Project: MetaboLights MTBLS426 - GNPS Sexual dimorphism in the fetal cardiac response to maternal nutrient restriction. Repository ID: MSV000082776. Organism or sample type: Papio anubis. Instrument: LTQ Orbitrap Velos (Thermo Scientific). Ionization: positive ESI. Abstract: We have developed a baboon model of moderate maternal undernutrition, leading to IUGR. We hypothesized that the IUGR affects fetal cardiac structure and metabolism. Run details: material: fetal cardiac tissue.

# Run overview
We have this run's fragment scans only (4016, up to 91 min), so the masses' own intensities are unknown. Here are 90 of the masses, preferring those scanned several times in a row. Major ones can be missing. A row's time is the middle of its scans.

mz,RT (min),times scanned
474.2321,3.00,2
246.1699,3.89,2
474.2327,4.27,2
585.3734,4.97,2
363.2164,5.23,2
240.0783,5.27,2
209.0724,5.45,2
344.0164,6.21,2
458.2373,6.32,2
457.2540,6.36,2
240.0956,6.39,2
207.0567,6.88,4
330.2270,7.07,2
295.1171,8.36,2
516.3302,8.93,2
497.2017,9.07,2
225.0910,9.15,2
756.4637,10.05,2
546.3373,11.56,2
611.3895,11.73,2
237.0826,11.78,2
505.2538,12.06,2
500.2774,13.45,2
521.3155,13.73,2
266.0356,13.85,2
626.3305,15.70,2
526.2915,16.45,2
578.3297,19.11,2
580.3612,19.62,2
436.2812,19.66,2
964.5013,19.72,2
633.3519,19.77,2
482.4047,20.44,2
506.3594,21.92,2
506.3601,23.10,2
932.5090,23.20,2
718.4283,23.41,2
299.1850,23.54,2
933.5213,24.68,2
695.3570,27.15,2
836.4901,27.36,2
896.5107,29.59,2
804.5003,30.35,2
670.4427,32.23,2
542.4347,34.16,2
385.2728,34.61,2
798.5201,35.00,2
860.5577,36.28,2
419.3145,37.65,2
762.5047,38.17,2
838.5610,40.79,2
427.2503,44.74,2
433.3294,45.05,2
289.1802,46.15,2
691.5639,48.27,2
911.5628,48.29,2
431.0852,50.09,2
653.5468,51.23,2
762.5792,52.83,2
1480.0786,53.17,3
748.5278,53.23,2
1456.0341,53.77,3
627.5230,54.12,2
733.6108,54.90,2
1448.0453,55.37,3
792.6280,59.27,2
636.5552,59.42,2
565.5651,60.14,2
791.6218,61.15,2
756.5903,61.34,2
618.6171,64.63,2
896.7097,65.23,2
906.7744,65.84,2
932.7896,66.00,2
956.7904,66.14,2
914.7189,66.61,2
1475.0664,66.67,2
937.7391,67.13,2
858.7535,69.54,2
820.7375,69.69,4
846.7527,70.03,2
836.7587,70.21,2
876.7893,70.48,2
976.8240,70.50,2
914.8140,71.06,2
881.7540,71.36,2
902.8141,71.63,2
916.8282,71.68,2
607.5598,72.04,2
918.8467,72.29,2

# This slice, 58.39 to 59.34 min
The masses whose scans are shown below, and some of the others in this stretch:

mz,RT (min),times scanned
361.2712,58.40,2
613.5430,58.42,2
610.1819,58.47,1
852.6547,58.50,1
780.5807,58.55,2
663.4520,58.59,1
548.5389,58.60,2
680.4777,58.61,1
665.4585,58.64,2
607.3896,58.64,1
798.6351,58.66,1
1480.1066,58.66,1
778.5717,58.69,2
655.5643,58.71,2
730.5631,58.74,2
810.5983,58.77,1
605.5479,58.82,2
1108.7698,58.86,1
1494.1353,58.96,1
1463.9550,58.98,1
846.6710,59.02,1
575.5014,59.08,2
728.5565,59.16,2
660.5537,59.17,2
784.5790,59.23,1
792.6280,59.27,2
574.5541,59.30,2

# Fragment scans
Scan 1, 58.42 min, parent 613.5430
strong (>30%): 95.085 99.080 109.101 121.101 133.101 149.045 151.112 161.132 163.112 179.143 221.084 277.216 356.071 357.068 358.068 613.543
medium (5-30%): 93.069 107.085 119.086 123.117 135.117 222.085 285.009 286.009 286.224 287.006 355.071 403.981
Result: Low-mass fragments fit 161.132 C12H17+, 135.117 C10H15+, 133.101 C10H13+, 123.117 C9H15+, 121.101 C9H13+, 119.086 C9H11+, 109.101 C8H13+, 107.085 C8H11+, 95.085 C7H11+, 93.069 C7H9+.

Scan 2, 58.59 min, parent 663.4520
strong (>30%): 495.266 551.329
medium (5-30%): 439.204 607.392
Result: [M+H]+ of C42H63O4P, probably Tris(2,4-di-tert-butylphenyl)phosphate, CC(C)(C)c1ccc(OP(=O)(Oc2ccc(C(C)(C)C)cc2C(C)(C)C)Oc2ccc(C(C)(C)C)cc2C(C)(C)C)c(C(C)(C)C)c1.
Structure candidates for C42H63O4P [M+H]+, most likely first: Tris(2,4-di-tert-butylphenyl)phosphate, CC(C)(C)c1ccc(OP(=O)(Oc2ccc(C(C)(C)C)cc2C(C)(C)C)Oc2ccc(C(C)(C)C)cc2C(C)(C)C)c(C(C)(C)C)c1 0.80; tris(3,5-ditert-butylphenyl) phosphate, CC(C)(C)c1cc(OP(=O)(Oc2cc(C(C)(C)C)cc(C(C)(C)C)c2)Oc2cc(C(C)(C)C)cc(C(C)(C)C)c2)cc(C(C)(C)C)c1 0.04; something else 0.16
Annotated peaks: 607.392 = C38H56O4P+ (loss of C4H8); 551.329 = C34H48O4P+; 495.266 = C30H40O4P+; 439.204 = C26H32O4P+

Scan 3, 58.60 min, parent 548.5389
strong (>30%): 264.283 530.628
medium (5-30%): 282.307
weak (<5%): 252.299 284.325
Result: The ion is C36H70NO2+. A better scan would help confirm this.

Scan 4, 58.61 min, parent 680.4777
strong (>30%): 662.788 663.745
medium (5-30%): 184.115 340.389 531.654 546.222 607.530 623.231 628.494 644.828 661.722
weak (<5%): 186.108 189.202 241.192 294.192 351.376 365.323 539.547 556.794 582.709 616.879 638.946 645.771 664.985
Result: The ion is C42H67NO4P+. This ion alone may not settle the call. Some main peaks are unassigned, so the spectrum may be mixed.

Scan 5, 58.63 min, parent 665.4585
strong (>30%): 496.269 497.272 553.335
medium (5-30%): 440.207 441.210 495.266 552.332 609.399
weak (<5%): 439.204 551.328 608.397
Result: The ion is C42H64O4P+. The selected precursor is its M+2 isotope peak.

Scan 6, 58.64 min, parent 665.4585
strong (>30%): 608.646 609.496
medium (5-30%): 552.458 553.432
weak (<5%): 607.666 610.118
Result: The ion is C42H64O4P+. The selected precursor is its M+2 isotope peak.

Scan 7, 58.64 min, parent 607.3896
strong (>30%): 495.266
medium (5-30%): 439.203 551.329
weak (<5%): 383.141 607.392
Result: Likely formula C38H55O4P ([M+H]+, ion C38H56O4P+). Likely class: Organic phosphoric acids and derivatives.
Structure candidates for C38H55O4P [M+H]+, most likely first: CC(C)(C)c1ccc(OP(=O)(Oc2ccc(C(C)(C)C)cc2C(C)(C)C)Oc2ccc(C(C)(C)C)cc2C(C)(C)C)cc1 (in silico) 0.16; (2-tert-butylphenyl) bis(2,4-ditert-butylphenyl) phosphate, CC(C)(C)c1ccc(OP(=O)(Oc2ccccc2C(C)(C)C)Oc2ccc(C(C)(C)C)cc2C(C)(C)C)c(C(C)(C)C)c1 0.04; something else 0.80
Annotated peaks: 607.392 = C38H56O4P+ (precursor); 551.329 = C34H48O4P+ (loss of C4H8); 495.266 = C30H40O4P+; 439.203 = C26H32O4P+

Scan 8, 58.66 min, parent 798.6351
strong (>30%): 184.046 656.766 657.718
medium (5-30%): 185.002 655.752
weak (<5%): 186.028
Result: Tentative composition C46H89NO7P+.

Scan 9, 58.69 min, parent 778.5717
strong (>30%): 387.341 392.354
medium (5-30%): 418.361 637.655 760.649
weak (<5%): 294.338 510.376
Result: The ion is C45H81NO7P+. Likely class: Glycerophospholipids. A better scan would help confirm this.
Annotated peaks: 392.354 = C25H46NO2+

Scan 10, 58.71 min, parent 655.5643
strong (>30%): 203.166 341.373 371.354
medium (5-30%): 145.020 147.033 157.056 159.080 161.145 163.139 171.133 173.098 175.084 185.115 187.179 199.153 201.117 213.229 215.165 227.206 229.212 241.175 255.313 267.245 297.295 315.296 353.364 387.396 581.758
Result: The ion is C43H75O4+. A better scan would help confirm this. Some main peaks are unassigned, so the spectrum may be mixed.

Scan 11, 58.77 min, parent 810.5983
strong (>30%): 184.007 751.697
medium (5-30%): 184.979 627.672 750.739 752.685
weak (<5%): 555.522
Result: Tentative composition C46H85NO8P+.

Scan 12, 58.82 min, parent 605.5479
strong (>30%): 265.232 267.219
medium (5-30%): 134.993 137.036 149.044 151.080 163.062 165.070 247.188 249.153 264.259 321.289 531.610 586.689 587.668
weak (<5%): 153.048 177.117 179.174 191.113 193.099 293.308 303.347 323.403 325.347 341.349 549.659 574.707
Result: The ion is C39H73O4+. A better scan would help confirm this. Some main peaks are unassigned, so the spectrum may be mixed.

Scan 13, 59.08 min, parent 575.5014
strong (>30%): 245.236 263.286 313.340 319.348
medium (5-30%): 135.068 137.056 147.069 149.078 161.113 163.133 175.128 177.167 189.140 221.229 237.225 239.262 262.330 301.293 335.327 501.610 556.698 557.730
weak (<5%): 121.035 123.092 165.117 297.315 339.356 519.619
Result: The ion is C37H67O4+. A better scan would help confirm this. Some main peaks are unassigned, so the spectrum may be mixed.

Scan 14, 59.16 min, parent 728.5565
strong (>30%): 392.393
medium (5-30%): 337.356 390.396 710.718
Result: Tentative composition C41H79NO7P+. Some main peaks are unassigned, so the spectrum may be mixed.

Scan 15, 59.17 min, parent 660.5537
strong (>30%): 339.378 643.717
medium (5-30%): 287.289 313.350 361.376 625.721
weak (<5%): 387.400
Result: The ion is C41H74NO5+. A better scan would help confirm this. Some main peaks are unassigned, so the spectrum may be mixed.

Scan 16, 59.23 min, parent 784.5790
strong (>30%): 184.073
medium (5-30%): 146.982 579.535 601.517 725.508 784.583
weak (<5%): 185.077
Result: Tentative composition C42H84NNaO8P+. Likely class: Glycerophospholipids.
Annotated peaks: 784.583 = C42H84NNaO8P+ (precursor); 725.508 = C39H75NaO8P+ (loss of C3H9N); 146.982 = C2H5NaO4P+

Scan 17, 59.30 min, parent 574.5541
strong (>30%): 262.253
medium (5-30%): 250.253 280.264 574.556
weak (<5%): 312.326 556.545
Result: The ion is C38H72NO2+. Likely class: Fatty Acyls.
Annotated peaks: 574.556 = C38H72NO2+ (precursor); 280.264 = C18H34NO+; 262.253 = C18H32N+; 250.253 = C17H32N+

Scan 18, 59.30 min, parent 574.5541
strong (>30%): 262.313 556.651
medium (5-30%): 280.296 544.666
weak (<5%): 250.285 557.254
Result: The ion is C38H72NO2+. A better scan would help confirm this. Some main peaks are unassigned, so the spectrum may be mixed.

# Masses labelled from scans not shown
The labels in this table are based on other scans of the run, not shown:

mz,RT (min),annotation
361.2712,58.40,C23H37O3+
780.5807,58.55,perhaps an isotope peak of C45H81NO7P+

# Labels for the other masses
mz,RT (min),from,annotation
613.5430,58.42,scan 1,unlabelled
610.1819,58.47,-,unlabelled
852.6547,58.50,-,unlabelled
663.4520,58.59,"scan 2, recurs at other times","likely Tris(2,4-di-tert-butylphenyl)phosphate, C42H63O4P [M+H]+, usually a lab contaminant (perhaps background, or a peak's tail)"
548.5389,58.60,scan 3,probably C36H70NO2+
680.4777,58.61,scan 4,probably C42H67NO4P+ (the spectrum may be mixed)
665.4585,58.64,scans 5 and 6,perhaps an isotope peak of C42H64O4P+
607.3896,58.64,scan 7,probably C38H55O4P [M+H]+
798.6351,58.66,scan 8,tentatively C46H89NO7P+
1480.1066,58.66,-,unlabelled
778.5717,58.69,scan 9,probably C45H81NO7P+
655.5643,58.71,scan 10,probably C43H75O4+ (the spectrum may be mixed)
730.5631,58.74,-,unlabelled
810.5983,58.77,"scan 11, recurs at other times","tentatively C46H85NO8P+ (perhaps background, or a peak's tail)"
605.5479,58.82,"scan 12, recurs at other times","probably C39H73O4+ (the spectrum may be mixed) (perhaps background, or a peak's tail)"
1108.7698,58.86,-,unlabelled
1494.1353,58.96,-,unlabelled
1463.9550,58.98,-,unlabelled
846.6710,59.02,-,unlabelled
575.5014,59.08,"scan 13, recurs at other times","probably C37H67O4+ (the spectrum may be mixed) (perhaps background, or a peak's tail)"
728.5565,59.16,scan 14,tentatively C41H79NO7P+ (the spectrum may be mixed)
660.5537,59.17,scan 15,probably C41H74NO5+ (the spectrum may be mixed)
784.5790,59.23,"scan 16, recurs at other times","tentatively C42H84NNaO8P+ (perhaps background, or a peak's tail)"
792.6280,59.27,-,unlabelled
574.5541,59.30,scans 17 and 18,C38H72NO2+